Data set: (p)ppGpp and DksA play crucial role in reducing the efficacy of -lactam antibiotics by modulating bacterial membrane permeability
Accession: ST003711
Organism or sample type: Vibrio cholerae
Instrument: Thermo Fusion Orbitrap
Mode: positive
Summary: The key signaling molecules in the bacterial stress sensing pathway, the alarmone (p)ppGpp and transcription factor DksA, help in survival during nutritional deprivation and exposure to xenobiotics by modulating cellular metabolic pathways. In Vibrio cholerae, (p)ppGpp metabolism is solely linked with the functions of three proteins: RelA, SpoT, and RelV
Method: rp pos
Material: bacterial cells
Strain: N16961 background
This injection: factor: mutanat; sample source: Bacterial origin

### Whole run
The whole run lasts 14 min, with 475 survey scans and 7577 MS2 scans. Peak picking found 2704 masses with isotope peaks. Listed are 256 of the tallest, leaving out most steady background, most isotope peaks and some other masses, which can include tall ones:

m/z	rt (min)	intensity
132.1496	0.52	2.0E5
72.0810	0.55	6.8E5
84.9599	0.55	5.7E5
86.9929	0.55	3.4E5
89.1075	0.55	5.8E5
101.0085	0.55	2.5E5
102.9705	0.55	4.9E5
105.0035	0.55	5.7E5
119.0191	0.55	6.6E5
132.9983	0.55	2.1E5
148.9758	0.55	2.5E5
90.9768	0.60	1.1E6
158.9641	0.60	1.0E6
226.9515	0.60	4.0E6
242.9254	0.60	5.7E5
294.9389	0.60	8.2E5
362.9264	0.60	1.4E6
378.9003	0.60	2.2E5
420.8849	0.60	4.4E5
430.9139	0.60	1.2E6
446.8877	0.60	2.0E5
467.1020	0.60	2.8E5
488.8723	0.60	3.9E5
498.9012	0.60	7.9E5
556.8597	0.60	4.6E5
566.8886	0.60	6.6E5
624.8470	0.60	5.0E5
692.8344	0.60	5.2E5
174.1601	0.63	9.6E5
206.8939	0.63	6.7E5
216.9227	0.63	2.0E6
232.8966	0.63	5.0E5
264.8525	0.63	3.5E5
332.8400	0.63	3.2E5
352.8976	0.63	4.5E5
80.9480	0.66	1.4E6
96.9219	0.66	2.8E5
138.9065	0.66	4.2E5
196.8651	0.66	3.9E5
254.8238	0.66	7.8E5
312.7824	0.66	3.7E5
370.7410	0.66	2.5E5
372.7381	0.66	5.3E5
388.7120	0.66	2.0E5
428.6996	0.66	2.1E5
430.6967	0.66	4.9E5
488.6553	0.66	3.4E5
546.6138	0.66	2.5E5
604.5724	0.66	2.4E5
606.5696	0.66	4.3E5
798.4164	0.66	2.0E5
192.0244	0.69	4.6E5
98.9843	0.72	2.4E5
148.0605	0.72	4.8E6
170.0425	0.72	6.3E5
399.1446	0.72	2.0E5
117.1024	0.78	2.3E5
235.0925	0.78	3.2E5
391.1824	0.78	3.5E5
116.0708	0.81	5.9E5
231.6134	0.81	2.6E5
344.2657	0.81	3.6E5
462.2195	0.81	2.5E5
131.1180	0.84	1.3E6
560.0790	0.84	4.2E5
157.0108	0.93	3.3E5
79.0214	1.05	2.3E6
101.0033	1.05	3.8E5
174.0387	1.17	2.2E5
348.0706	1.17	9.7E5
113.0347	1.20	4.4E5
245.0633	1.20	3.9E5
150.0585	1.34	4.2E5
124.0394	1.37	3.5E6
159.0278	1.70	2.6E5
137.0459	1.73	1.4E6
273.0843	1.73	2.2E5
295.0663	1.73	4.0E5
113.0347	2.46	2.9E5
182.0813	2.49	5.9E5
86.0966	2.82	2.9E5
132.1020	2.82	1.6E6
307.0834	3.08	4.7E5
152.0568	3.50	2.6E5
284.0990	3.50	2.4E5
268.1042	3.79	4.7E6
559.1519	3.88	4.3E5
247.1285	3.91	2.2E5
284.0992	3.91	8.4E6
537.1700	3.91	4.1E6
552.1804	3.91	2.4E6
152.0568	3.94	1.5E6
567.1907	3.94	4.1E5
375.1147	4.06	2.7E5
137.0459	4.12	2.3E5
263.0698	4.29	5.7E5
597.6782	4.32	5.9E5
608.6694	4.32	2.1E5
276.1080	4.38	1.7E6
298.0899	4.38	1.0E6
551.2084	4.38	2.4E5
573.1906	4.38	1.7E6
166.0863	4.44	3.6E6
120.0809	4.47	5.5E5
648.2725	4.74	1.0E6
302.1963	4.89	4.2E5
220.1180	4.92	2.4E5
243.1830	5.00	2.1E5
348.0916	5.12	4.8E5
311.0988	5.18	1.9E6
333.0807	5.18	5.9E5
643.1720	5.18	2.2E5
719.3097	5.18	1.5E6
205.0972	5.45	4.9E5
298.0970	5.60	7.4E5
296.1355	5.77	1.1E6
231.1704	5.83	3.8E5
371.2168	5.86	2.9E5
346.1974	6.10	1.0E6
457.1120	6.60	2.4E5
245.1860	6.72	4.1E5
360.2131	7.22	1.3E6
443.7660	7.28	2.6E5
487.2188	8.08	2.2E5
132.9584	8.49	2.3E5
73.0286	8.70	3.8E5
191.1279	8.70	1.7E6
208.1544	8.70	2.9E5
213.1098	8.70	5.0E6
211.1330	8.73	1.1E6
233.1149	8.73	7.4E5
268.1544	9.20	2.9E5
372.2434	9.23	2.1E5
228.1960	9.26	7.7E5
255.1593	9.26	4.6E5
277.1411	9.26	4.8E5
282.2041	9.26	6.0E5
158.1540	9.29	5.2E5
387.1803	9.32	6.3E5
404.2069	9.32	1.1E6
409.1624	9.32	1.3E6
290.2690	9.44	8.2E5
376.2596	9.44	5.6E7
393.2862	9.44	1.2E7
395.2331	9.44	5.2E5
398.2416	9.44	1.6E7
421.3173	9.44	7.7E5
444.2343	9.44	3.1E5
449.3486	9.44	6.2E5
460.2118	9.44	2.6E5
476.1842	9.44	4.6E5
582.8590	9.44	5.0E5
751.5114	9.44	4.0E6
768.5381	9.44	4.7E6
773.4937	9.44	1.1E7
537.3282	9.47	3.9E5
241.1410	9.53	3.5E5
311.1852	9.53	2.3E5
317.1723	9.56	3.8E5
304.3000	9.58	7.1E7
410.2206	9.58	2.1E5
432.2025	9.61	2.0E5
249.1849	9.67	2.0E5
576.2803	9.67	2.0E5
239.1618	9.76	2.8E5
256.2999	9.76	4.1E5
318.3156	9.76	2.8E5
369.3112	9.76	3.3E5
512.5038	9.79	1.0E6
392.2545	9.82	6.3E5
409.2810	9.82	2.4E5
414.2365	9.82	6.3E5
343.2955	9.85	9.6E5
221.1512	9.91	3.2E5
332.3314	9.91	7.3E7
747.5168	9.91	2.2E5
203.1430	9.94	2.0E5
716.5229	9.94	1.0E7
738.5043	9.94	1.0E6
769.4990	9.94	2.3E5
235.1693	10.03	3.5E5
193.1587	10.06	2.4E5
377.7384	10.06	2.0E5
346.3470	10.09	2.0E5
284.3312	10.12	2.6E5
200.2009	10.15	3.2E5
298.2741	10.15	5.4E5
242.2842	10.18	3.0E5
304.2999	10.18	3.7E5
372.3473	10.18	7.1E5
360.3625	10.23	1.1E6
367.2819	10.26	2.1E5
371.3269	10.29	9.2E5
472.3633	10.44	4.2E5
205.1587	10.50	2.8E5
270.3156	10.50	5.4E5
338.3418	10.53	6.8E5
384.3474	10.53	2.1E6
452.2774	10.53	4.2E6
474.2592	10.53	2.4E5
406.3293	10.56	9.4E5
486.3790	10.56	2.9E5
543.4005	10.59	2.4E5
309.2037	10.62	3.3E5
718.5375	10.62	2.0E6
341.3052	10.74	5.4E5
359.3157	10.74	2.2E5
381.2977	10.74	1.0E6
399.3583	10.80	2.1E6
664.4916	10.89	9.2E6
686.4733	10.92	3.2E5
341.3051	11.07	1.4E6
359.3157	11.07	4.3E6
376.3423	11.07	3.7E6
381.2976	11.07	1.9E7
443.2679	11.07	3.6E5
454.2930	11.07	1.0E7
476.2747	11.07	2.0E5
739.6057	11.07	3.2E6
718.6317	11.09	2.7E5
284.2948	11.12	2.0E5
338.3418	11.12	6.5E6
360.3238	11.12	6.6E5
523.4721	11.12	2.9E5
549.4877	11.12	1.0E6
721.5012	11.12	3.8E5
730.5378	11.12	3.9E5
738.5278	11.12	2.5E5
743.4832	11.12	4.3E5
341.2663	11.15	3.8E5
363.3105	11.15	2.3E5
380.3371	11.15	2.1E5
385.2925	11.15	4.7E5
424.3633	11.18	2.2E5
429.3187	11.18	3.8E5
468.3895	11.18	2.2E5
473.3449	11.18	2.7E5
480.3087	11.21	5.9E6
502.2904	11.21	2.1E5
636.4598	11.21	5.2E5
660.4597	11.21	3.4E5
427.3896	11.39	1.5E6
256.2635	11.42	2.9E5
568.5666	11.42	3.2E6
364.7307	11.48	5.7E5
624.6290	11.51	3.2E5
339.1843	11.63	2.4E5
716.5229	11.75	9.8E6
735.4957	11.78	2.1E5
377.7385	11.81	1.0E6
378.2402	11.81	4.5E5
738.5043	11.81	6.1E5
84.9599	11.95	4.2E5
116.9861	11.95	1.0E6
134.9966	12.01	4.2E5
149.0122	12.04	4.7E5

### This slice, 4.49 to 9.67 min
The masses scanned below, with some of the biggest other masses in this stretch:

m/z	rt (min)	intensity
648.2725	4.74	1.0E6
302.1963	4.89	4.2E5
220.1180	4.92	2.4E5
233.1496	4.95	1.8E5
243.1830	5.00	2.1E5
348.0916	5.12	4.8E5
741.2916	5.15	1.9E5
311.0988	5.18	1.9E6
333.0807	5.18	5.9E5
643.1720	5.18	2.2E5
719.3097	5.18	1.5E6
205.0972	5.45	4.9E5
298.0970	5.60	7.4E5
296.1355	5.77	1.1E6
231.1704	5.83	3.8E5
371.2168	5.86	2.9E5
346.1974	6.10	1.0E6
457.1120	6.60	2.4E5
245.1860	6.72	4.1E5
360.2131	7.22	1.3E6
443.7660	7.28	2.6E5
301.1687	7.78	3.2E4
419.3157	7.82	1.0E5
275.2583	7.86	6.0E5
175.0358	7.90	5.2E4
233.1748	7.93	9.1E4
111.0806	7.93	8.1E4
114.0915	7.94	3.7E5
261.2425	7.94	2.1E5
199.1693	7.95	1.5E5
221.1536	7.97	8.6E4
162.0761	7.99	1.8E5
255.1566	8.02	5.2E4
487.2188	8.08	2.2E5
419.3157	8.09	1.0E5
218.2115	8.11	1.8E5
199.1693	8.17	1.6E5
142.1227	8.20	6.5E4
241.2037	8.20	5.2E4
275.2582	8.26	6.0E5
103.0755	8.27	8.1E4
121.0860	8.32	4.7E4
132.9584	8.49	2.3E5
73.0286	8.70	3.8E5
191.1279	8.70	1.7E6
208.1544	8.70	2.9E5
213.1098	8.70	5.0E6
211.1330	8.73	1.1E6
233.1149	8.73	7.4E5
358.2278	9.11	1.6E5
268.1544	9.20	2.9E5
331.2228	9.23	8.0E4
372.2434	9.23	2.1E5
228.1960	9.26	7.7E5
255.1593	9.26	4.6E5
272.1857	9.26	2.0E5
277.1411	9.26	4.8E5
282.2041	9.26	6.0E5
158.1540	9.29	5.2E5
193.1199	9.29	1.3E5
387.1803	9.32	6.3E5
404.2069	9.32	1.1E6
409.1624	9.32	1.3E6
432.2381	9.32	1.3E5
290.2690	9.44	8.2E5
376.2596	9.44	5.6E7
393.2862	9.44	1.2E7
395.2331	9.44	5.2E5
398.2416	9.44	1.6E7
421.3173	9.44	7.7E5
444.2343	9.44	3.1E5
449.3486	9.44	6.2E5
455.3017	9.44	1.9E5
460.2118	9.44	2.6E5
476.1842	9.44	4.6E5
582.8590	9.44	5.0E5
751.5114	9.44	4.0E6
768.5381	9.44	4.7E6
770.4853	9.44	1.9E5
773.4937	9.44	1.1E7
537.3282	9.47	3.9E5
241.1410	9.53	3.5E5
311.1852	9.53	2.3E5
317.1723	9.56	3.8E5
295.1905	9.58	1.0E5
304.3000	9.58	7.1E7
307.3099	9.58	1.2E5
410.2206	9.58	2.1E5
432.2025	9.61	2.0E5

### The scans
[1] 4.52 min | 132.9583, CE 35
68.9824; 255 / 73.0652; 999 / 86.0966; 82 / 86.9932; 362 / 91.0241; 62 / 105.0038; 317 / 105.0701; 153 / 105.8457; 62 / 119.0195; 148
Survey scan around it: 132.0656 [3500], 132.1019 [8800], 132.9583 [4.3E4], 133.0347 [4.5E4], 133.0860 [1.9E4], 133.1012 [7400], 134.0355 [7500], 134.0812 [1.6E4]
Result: Unknown. The spectrum may be mixed.

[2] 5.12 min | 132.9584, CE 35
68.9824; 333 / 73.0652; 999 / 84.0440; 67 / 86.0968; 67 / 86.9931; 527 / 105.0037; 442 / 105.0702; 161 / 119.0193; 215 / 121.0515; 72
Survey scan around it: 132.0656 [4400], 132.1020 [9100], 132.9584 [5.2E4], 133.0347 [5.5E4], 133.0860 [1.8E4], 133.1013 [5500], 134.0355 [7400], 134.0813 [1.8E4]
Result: Not annotated. The spectrum may be mixed.

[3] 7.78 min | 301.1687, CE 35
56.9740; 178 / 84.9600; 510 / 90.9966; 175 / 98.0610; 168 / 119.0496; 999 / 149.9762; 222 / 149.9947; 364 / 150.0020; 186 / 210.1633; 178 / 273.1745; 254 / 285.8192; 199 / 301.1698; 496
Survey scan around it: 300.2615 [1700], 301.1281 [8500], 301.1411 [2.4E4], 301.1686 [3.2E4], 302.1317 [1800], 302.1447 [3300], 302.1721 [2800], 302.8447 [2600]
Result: Small ions: 98.0610 C5H8NO+. The spectrum may be mixed.

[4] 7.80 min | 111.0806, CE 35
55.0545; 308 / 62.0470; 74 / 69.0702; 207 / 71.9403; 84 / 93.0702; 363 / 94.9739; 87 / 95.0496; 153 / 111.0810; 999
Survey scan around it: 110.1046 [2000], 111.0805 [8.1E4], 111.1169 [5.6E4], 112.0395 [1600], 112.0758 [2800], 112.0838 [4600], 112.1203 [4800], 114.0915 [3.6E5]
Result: Ion formula C7H11O+; adduct and structure open. Possibly formed in the source. Confidence 1.00.
Annotated peaks:
  55.0545: C4H7+ loss of C3H4O
  69.0702: C5H9+ loss of C2H2O
  93.0702: C7H9+ loss of H2O
  95.0496: C6H7O+ loss of CH4
  111.0810: C7H11O+ (precursor)

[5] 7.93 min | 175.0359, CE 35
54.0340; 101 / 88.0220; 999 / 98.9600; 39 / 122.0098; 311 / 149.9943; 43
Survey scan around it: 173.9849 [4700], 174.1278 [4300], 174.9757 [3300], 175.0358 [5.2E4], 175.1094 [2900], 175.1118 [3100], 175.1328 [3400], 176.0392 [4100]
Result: Ion formula C6H11N2S2+; adduct and structure open. Confidence 1.00.
Annotated peaks:
  54.0340: C3H4N+
  88.0220: C3H6NS+ loss of C3H5NS
  122.0098: C3H8NS2+ loss of C3H3N

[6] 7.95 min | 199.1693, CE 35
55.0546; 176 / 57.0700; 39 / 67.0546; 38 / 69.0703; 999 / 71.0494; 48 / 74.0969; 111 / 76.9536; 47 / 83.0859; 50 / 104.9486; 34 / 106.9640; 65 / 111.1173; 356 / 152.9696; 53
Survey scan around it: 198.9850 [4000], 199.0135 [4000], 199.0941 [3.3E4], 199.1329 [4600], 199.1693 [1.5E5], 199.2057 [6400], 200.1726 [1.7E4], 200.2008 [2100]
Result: Ion formula C12H23O2+; adduct and structure open. Confidence 1.00.
Annotated peaks:
  55.0546: C4H7+
  69.0703: C5H9+
  71.0494: C4H7O+
  83.0859: C6H11+
  111.1173: C8H15+ loss of C4H8O2

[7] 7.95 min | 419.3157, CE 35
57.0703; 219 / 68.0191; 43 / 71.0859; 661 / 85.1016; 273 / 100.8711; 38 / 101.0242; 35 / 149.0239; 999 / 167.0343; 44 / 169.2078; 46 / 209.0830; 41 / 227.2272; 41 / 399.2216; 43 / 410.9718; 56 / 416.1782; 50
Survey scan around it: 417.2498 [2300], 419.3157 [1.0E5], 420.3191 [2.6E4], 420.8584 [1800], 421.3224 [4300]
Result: C26H43O4+ fits the precursor's mass; [M+H]+ of C26H42O4. Structure not assigned.
Annotated peaks:
  57.0703: C4H9+
  71.0859: C5H11+
  85.1016: C6H13+
  149.0239: C8H5O3+
  167.0343: C8H7O4+

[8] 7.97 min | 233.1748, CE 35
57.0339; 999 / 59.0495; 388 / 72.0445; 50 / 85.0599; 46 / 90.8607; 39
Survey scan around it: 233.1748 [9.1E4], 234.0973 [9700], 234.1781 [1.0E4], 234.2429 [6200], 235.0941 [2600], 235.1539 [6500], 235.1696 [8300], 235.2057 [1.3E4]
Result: Ion formula C12H25O4+; adduct and structure open. Confidence 0.96.
Candidates, with the chance of each:
  Tetrapropylene glycol, CC(O)COC(C)COC(C)COC(C)CO as [M+H-H2O]+ (5%)
  3-[3-(3-prop-2-enoxypropoxy)propoxy]propan-1-ol, C=CCOCCCOCCCOCCCO as [M+H]+ (4%)
  CC=COC(C)COCC(C)OCC(C)O as [M+H]+ (in silico) (3%)
  other (88%)
Annotated peaks:
  57.0339: C3H5O+
  59.0495: C3H7O+

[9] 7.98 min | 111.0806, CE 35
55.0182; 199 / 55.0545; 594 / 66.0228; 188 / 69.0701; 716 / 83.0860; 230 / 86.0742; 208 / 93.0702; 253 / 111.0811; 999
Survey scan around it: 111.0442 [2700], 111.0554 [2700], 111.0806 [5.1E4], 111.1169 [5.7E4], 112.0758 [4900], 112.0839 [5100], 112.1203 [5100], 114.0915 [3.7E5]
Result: Ion formula C7H11O+; adduct and structure open. Confidence 1.00.
Candidates for C7H12O2 [M+H-H2O]+, with the chance of each:
  2-heptenoic acid, CCCCC=CC(=O)O (13%)
  5-propyloxolan-2-one, CCCC1CCC(=O)O1 (6%)
  other (81%)
Annotated peaks:
  55.0182: C3H3O+ loss of C4H8
  55.0545: C4H7+ loss of C3H4O
  69.0701: C5H9+ loss of C2H2O
  83.0860: C6H11+ loss of CO
  93.0702: C7H9+ loss of H2O
  111.0811: C7H11O+ (precursor)

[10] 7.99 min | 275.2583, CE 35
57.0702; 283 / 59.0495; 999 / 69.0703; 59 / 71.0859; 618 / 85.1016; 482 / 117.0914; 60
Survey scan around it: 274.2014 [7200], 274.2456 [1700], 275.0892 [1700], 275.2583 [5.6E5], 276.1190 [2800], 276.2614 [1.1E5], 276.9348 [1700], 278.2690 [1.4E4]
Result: Likely formula C16H34O3 ([M+H]+, ion C16H35O3+). Confidence 0.99.
Candidates for C16H34O3 [M+H]+, with the chance of each:
  1-(1-decoxypropan-2-yloxy)propan-2-ol, CCCCCCCCCCOCC(C)OCC(C)O (11%)
  CC(C)CCCC(C)CCOCC(C)OCC(C)O (in silico) (8%)
  other (81%)
Annotated peaks:
  57.0702: C4H9+
  59.0495: C3H7O+
  69.0703: C5H9+
  71.0859: C5H11+
  85.1016: C6H13+
  117.0914: C6H13O2+

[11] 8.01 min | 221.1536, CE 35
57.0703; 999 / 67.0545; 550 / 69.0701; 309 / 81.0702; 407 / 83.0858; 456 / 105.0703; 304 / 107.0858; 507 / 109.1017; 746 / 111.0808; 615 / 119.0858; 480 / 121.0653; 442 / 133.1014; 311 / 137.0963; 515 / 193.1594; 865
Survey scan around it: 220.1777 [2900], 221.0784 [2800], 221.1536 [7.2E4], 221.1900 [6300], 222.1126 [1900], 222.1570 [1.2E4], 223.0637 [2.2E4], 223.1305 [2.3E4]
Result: Ion formula C14H21O2+; adduct and structure open. Confidence 1.00.
Annotated peaks:
  57.0703: C4H9+
  67.0545: C5H7+
  69.0701: C5H9+
  81.0702: C6H9+
  83.0858: C6H11+
  105.0703: C8H9+
  107.0858: C8H11+
  109.1017: C8H13+
  111.0808: C7H11O+
  119.0858: C9H11+
  121.0653: C8H9O+
  133.1014: C10H13+ loss of C4H8O2
  137.0963: C9H13O+ loss of C5H8O
  193.1594: C13H21O+ loss of CO

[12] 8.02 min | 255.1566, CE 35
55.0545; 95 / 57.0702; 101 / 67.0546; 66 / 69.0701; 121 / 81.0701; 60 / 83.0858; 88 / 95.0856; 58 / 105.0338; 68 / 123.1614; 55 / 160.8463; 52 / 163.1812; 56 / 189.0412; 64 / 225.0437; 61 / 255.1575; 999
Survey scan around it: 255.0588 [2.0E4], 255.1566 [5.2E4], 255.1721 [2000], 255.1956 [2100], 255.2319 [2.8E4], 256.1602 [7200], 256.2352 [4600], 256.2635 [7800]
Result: Ion formula C12H24NaO4+; adduct and structure open. Another ion of the same compound would help confirm this. Confidence 0.96.
Annotated peaks:
  55.0545: C4H7+
  57.0702: C4H9+
  67.0546: C5H7+
  69.0701: C5H9+
  81.0701: C6H9+
  83.0858: C6H11+
  95.0856: C7H11+
  255.1575: C12H24NaO4+ (precursor)

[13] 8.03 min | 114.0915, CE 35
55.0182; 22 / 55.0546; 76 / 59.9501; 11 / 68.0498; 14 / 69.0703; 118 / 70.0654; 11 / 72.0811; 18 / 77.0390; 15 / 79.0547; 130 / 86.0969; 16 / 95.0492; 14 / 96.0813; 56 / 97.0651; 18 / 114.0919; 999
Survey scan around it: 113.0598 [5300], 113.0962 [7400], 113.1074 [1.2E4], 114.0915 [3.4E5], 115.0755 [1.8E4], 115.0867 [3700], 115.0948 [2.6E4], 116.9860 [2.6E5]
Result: Ion formula C6H12NO+; adduct and structure open. Confidence 1.00.
Annotated peaks:
  55.0182: C3H3O+ loss of C3H9N
  55.0546: C4H7+ loss of C2H5NO
  68.0498: C4H6N+ loss of C2H6O
  69.0703: C5H9+ loss of CH3NO
  70.0654: C4H8N+ loss of C2H4O
  72.0811: C4H10N+ loss of C2H2O
  79.0547: C6H7+ loss of H2O + NH3
  86.0969: C5H12N+ loss of CO
  96.0813: C6H10N+ loss of H2O
  97.0651: C6H9O+ loss of NH3
  114.0919: C6H12NO+ (precursor)

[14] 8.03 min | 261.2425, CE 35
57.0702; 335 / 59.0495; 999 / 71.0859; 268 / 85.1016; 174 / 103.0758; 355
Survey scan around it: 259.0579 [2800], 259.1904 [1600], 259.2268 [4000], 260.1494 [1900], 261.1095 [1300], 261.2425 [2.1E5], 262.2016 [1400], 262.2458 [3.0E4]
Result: Likely formula C15H32O3 ([M+H]+, ion C15H33O3+). Confidence 0.97. Class: Organooxygen compounds.
Candidates for C15H32O3 [M+H]+, with the chance of each:
  1-[2-(2-methoxyethoxy)ethoxy]decane, CCCCCCCCCCOCCOCCOC (45%)
  other (55%)
Annotated peaks:
  57.0702: C4H9+
  59.0495: C3H7O+
  71.0859: C5H11+
  85.1016: C6H13+
  103.0758: C5H11O2+

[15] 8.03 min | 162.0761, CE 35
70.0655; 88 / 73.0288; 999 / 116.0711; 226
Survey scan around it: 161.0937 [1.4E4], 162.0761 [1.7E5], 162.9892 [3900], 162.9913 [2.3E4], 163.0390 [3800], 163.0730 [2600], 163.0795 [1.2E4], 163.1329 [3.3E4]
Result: Ion formula C6H12NO4+; adduct and structure open. Confidence 0.99.
Annotated peaks:
  70.0655: C4H8N+ loss of C2H4O4
  73.0288: C3H5O2+ loss of C3H7NO2
  116.0711: C5H10NO2+ loss of CH2O2

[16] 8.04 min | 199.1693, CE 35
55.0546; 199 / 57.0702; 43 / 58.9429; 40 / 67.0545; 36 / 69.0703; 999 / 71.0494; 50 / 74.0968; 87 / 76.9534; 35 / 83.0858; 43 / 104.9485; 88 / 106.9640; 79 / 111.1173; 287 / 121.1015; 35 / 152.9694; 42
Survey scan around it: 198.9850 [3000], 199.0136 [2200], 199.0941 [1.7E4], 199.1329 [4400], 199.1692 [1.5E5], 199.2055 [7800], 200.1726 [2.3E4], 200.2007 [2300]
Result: Ion formula C12H23O2+; adduct and structure open. Confidence 1.00.
Annotated peaks:
  55.0546: C4H7+
  57.0702: C4H9+
  69.0703: C5H9+
  71.0494: C4H7O+
  83.0858: C6H11+
  111.1173: C8H15+ loss of C4H8O2

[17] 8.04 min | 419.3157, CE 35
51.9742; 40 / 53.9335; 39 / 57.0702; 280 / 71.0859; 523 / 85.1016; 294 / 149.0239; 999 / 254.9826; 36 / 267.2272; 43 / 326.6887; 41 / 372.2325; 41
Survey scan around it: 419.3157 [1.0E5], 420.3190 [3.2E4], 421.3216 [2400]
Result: Level 4: C26H42O4 | [M+H]+.
Annotated peaks:
  57.0702: C4H9+
  71.0859: C5H11+
  85.1016: C6H13+
  149.0239: C8H5O3+

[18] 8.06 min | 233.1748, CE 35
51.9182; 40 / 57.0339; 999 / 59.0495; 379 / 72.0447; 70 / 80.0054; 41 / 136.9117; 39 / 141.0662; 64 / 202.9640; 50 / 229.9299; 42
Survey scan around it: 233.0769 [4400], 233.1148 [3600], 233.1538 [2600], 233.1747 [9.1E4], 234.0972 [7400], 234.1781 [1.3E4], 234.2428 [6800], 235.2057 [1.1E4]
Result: Ion formula C12H25O4+; adduct and structure open. Confidence 0.98.
Candidates, with the chance of each:
  C=CCOCC(C)OCC(C)OCC(C)O as [M+H]+ (5%)
  Tetrapropylene glycol, CC(O)COC(C)COC(C)COC(C)CO as [M+H-H2O]+ (5%)
  other (90%)
Annotated peaks:
  57.0339: C3H5O+
  59.0495: C3H7O+

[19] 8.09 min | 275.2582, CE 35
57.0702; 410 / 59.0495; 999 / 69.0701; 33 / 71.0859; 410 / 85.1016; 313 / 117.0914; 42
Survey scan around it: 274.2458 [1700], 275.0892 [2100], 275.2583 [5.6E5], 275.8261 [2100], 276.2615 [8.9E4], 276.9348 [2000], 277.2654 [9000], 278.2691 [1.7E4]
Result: Likely formula C16H34O3 ([M+H]+, ion C16H35O3+). Confidence 0.99.
Candidates for C16H34O3 [M+H]+, with the chance of each:
  1-(1-decoxypropan-2-yloxy)propan-2-ol, CCCCCCCCCCOCC(C)OCC(C)O (11%)
  CC(C)CCCC(C)CCOCC(C)OCC(C)O (in silico) (8%)
  other (81%)
Annotated peaks:
  57.0702: C4H9+
  59.0495: C3H7O+
  71.0859: C5H11+
  85.1016: C6H13+
  117.0914: C6H13O2+

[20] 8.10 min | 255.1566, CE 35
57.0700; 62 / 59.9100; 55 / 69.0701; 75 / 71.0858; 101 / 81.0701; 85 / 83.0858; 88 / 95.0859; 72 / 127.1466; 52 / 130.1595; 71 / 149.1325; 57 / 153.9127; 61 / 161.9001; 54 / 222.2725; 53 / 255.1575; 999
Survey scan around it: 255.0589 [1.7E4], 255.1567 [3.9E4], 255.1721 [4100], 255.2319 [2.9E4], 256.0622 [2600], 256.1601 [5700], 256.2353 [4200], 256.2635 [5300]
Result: Ion formula C12H24NaO4+; adduct and structure open. Another ion of the same compound would help confirm this. Confidence 0.96.
Annotated peaks:
  57.0700: C4H9+
  69.0701: C5H9+
  71.0858: C5H11+
  81.0701: C6H9+
  83.0858: C6H11+
  95.0859: C7H11+
  149.1325: C11H17+
  255.1575: C12H24NaO4+ (precursor)

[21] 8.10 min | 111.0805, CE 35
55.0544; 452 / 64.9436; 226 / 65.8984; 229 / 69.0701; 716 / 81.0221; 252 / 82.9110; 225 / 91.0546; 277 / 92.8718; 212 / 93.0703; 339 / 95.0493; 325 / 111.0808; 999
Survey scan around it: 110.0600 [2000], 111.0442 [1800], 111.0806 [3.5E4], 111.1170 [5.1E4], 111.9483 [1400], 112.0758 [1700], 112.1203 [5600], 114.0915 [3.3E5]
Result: Ion formula C7H11O+; adduct and structure open. Confidence 0.97.
Candidates for C7H10O [M+H]+, with the chance of each:
  1-(2-methyl-3-methylidenecyclopropyl)ethanone, C=C1C(C)C1C(C)=O (17%)
  4-methylidenehex-5-en-2-one, C=CC(=C)CC(C)=O (10%)
  3-ethenylpent-4-en-2-one, C=CC(C=C)C(C)=O (6%)
  other (67%)
Annotated peaks:
  55.0544: C4H7+ loss of C3H4O
  69.0701: C5H9+ loss of C2H2O
  93.0703: C7H9+ loss of H2O
  95.0493: C6H7O+ loss of CH4
  111.0808: C7H11O+ (precursor)

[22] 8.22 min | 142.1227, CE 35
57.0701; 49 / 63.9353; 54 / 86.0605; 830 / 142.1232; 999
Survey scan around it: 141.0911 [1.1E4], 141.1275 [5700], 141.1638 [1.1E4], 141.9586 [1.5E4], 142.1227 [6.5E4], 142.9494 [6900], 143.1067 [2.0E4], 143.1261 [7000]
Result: Ion formula C8H16NO+; adduct and structure open. Confidence 0.98.
Candidates for C8H15NO [M+H]+, with the chance of each:
  2-methylidene-3-(2-methylpropyl)-1,3-oxazolidine, C=C1OCCN1CC(C)C (7%)
  1-tert-butylpyrrolidin-2-one, CC(C)(C)N1CCCC1=O (3%)
  other (90%)
Annotated peaks:
  57.0701: C4H9+ loss of C4H7NO
  86.0605: C4H8NO+ loss of C4H8
  142.1232: C8H16NO+ (precursor)

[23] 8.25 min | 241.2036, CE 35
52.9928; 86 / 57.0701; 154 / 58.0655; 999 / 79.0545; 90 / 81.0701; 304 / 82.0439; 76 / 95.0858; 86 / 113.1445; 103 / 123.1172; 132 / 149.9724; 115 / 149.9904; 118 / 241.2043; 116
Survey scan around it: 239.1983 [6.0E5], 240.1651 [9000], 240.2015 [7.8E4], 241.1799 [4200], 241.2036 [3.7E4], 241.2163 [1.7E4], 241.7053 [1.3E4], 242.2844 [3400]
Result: Likely multiply charged ion. Another ion of the same compound would help confirm this. Confidence 0.90. The spectrum may be mixed.

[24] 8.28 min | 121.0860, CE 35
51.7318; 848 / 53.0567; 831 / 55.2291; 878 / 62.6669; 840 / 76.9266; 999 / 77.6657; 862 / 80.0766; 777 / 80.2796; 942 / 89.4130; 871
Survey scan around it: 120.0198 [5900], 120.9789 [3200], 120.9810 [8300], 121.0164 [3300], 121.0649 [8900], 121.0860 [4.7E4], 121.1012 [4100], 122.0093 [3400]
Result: Ion formula probably C5H13O3+. Much of the strong signal is not assigned to this ion.

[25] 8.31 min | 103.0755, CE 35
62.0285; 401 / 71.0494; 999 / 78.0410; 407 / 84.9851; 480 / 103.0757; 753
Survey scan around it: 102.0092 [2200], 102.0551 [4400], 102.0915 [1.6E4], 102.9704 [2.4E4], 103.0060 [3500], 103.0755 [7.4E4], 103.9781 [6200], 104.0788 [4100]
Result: Likely formula C5H10O2 ([M+H]+, ion C5H11O2+).

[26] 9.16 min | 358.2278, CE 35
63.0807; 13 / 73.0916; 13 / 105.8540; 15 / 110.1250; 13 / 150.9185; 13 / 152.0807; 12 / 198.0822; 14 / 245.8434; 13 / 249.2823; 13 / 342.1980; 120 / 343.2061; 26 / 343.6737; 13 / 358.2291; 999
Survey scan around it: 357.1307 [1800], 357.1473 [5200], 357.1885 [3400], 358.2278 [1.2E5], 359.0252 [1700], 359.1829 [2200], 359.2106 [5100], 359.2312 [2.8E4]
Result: [M]+ of C24H28N3; best candidate, uncertain: CNc1ccc(C(=C2C=CC(=[N+](C)C)C=C2)c2ccc(N(C)C)cc2)cc1. Confidence 0.59.
Candidates for C24H28N3 [M]+, with the chance of each:
  CNc1ccc(C(=C2C=CC(=[N+](C)C)C=C2)c2ccc(N(C)C)cc2)cc1 (59%)
  other (41%)
Annotated peaks:
  342.1980: C23H24N3+ loss of CH4
  343.2061: C23H25N3+•
  358.2291: C24H28N3+ (precursor)

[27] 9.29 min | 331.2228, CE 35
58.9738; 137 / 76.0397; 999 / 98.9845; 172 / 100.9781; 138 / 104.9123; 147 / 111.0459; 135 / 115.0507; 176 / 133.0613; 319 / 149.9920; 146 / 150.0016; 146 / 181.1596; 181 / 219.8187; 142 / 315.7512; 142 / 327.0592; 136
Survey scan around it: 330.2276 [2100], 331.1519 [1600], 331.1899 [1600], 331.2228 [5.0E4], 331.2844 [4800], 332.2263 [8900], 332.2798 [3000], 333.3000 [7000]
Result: Likely formula C16H30N2O5 ([M+H]+, ion C16H31N2O5+). Confidence 0.92. Class: Carboxylic acids and derivatives. A better scan would help confirm this.
Candidates for C16H30N2O5 [M+H]+, with the chance of each:
  CCCCCCCCCC(O)CC(=O)NCC(=O)NCC(=O)O (in silico) (18%)
  other (82%)
Annotated peaks:
  76.0397: C2H6NO2+
  115.0507: C4H7N2O2+
  133.0613: C4H9N2O3+
  181.1596: C12H21O+

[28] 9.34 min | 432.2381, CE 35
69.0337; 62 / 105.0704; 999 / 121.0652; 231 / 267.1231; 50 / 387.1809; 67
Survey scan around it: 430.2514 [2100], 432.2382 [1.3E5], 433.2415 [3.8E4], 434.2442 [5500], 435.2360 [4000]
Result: Ion formula probably C24H34NO6+. Confidence 0.85.
Annotated peaks:
  69.0337: C4H5O+
  105.0704: C8H9+
  121.0652: C8H9O+
  267.1231: C14H19O5+
  387.1809: C22H27O6+ loss of C2H7N

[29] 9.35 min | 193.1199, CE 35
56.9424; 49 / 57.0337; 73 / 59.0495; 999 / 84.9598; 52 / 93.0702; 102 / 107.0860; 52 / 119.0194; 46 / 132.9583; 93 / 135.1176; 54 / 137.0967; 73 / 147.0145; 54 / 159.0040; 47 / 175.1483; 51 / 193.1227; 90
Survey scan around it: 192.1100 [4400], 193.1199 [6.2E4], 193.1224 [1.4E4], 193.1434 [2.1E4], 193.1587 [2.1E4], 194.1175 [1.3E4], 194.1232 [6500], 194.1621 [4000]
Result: Ion formula C12H17O2+; adduct and structure open. Confidence 0.92.
Candidates for C12H16O2 [M+H]+, with the chance of each:
  4-Methyl-2-(1-phenylethyl)-1,3-dioxolane, CC1COC(C(C)c2ccccc2)O1 (22%)
  other (78%)
Annotated peaks:
  57.0337: C3H5O+
  59.0495: C3H7O+
  93.0702: C7H9+
  107.0860: C8H11+ loss of C4H6O2
  135.1176: C10H15+ loss of C2H2O2
  137.0967: C9H13O+ loss of C3H4O
  193.1227: C12H17O2+ (precursor)

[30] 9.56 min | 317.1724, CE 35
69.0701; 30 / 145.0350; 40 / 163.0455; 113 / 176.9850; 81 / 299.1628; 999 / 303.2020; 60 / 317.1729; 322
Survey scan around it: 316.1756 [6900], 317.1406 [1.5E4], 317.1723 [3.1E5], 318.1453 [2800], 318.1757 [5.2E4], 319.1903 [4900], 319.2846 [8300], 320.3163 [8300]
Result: Ion formula C17H26NaO4+; adduct and structure open. Another ion of the same compound would help confirm this. Confidence 0.96.
Annotated peaks:
  299.1628: C17H24NaO3+ loss of H2O
  317.1729: C17H26NaO4+ (precursor)

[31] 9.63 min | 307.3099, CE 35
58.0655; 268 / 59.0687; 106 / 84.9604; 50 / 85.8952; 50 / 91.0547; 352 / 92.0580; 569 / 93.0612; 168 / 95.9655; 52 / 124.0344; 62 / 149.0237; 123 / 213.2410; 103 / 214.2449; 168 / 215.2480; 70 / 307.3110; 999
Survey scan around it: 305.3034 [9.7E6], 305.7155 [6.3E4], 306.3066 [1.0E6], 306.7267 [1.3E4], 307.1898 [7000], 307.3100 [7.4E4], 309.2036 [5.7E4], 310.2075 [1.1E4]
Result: Small ions: 91.0547 C7H7+, 58.0655 C3H8N+. Commonly read as 91.0547 (benzyl or tropylium), though other structures fit.

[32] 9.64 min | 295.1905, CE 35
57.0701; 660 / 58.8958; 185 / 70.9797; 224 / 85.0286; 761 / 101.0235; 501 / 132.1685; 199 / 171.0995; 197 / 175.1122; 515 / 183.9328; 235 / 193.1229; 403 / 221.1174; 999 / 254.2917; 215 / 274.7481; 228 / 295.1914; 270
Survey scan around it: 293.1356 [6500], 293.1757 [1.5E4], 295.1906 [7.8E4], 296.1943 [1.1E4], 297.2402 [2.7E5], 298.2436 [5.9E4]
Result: Ion formula C17H27O4+; adduct and structure open. Confidence 0.98.
Annotated peaks:
  57.0701: C4H9+
  85.0286: C4H5O2+
  101.0235: C4H5O3+
  175.1122: C12H15O+
  193.1229: C12H17O2+
  221.1174: C13H17O3+ loss of C4H10O
  295.1914: C17H27O4+ (precursor)

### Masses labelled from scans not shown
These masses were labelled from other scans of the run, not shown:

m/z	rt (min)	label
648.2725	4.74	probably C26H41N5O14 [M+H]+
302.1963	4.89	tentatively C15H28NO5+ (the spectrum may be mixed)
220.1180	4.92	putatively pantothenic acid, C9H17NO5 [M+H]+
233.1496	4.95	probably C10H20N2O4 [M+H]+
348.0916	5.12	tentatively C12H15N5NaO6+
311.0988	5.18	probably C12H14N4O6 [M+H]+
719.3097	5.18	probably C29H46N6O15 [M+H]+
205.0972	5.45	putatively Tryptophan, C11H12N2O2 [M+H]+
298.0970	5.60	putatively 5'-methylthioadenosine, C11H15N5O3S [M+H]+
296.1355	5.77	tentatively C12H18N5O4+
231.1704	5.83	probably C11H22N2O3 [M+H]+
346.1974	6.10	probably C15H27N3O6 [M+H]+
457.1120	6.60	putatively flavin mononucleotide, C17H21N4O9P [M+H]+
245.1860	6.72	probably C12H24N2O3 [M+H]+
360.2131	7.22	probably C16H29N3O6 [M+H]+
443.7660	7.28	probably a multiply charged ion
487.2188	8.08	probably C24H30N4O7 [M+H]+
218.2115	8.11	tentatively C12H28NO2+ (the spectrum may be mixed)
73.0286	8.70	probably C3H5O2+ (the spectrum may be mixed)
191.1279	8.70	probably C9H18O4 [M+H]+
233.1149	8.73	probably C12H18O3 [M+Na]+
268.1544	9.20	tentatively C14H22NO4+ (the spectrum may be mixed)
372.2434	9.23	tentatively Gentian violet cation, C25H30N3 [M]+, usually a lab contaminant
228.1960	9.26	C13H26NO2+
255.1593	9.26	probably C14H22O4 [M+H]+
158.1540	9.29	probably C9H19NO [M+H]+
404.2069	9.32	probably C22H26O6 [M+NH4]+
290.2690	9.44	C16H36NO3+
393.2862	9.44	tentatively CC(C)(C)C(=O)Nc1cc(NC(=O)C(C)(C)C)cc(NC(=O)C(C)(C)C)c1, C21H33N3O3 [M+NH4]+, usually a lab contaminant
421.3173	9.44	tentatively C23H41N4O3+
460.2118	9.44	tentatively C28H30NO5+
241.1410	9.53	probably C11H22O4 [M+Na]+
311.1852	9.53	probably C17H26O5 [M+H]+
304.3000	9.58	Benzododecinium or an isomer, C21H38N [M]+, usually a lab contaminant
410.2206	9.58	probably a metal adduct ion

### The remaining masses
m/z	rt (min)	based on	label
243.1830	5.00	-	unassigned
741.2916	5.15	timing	probably [M+Na]+ of the molecule that gives 719.3097 (C29H46N6O15)
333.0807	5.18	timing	probably [M+Na]+ of the molecule that gives 311.0988 (C12H14N4O6)
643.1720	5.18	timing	probably [2M+Na]+ of the molecule that gives 311.0988 (C12H14N4O6)
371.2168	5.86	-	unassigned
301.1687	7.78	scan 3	unassigned
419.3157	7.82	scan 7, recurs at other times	probably C26H42O4 [M+H]+ (perhaps background, or a peak's tail)
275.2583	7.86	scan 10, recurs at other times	probably C16H34O3 [M+H]+ (perhaps background, or a peak's tail)
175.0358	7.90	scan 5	C6H11N2S2+
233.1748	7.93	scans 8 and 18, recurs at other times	C12H25O4+ (perhaps background, or a peak's tail)
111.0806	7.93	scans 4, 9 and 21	C7H11O+
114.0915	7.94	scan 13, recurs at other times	C6H12NO+ (perhaps background, or a peak's tail)
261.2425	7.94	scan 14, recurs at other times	probably C15H32O3 [M+H]+ (perhaps background, or a peak's tail)
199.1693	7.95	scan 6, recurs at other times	C12H23O2+ (perhaps background, or a peak's tail)
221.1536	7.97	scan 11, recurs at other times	C14H21O2+ (perhaps background, or a peak's tail)
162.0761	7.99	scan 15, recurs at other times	C6H12NO4+ (perhaps background, or a peak's tail)
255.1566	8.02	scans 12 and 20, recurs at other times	probably C12H24NaO4+ (perhaps background, or a peak's tail)
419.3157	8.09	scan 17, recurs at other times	probably C26H42O4 [M+H]+ (perhaps background, or a peak's tail)
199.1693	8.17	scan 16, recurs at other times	C12H23O2+ (perhaps background, or a peak's tail)
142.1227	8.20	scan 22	C8H16NO+
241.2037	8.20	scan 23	probably a multiply charged ion
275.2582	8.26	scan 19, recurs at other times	probably C16H34O3 [M+H]+ (perhaps background, or a peak's tail)
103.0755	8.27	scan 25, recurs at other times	probably C5H10O2 [M+H]+ (perhaps background, or a peak's tail)
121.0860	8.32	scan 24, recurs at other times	tentatively C5H13O3+ (the spectrum may be mixed) (perhaps background, or a peak's tail)
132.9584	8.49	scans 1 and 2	unassigned
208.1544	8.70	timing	probably [M+NH4]+ of the molecule that gives 191.1279 (C9H18O4)
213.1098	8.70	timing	probably [M+Na]+ of the molecule that gives 191.1279 (C9H18O4)
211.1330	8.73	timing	probably [M+H]+ of the molecule that gives 233.1149 (C12H18O3)
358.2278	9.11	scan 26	tentatively CNc1ccc(C(=C2C=CC(=[N+](C)C)C=C2)c2ccc(N(C)C)cc2)cc1, C24H28N3 [M]+, usually a lab contaminant
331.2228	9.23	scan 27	probably C16H30N2O5 [M+H]+
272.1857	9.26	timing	probably [M+NH4]+ of the molecule that gives 255.1593 (C14H22O4)
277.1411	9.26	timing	probably [M+Na]+ of the molecule that gives 255.1593 (C14H22O4)
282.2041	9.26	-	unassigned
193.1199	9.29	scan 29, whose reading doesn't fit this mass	unassigned
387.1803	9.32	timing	probably [M+H]+ of the molecule that gives 404.2069 (C22H26O6)
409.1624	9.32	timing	probably [M+Na]+ of the molecule that gives 404.2069 (C22H26O6)
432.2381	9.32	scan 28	tentatively C24H34NO6+
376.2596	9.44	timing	probably [M+H]+ of the molecule that gives 393.2862 (C21H33N3O3), usually a lab contaminant
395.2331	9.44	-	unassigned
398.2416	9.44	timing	probably [M+Na]+ of the molecule that gives 393.2862 (C21H33N3O3), usually a lab contaminant
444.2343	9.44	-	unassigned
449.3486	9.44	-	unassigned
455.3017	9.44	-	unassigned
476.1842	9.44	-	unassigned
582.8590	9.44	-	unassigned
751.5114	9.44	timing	probably [2M+H]+ of the molecule that gives 393.2862 (C21H33N3O3), usually a lab contaminant
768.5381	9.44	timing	probably [2M+NH4]+ of the molecule that gives 393.2862 (C21H33N3O3), usually a lab contaminant
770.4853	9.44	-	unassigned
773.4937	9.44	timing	probably [2M+Na]+ of the molecule that gives 393.2862 (C21H33N3O3), usually a lab contaminant
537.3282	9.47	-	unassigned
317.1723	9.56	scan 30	probably C17H26NaO4+
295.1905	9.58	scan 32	C17H27O4+
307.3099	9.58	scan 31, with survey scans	probably an isotope peak of 304.3000
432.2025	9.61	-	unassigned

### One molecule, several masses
- At 5.18 min, 3 masses probably come from one molecule, C12H14N4O6: 311.0988 [M+H]+, 333.0807 [M+Na]+ and 643.1720 [2M+Na]+.
- At 5.18 min, 2 masses probably come from one molecule, C29H46N6O15: 719.3097 [M+H]+ and 741.2916 [M+Na]+.
- At 8.70 min, 3 masses probably come from one molecule, C9H18O4: 191.1279 [M+H]+, 213.1098 [M+Na]+ and 208.1544 [M+NH4]+.
- At 8.73 min, 2 masses probably come from one molecule, C12H18O3: 233.1149 [M+Na]+ and 211.1330 [M+H]+.
- At 9.26 min, 3 masses probably come from one molecule, C14H22O4: 255.1593 [M+H]+, 277.1411 [M+Na]+ and 272.1857 [M+NH4]+.
- At 9.32 min, 3 masses probably come from one molecule, C22H26O6: 404.2069 [M+NH4]+, 387.1803 [M+H]+ and 409.1624 [M+Na]+.
- At 9.44 min, 6 masses probably come from one molecule, tentatively CC(C)(C)C(=O)Nc1cc(NC(=O)C(C)(C)C)cc(NC(=O)C(C)(C)C)c1 (C21H33N3O3), usually a lab contaminant: 393.2862 [M+NH4]+, 376.2596 [M+H]+, 398.2416 [M+Na]+, 751.5114 [2M+H]+, 773.4937 [2M+Na]+ and 768.5381 [2M+NH4]+.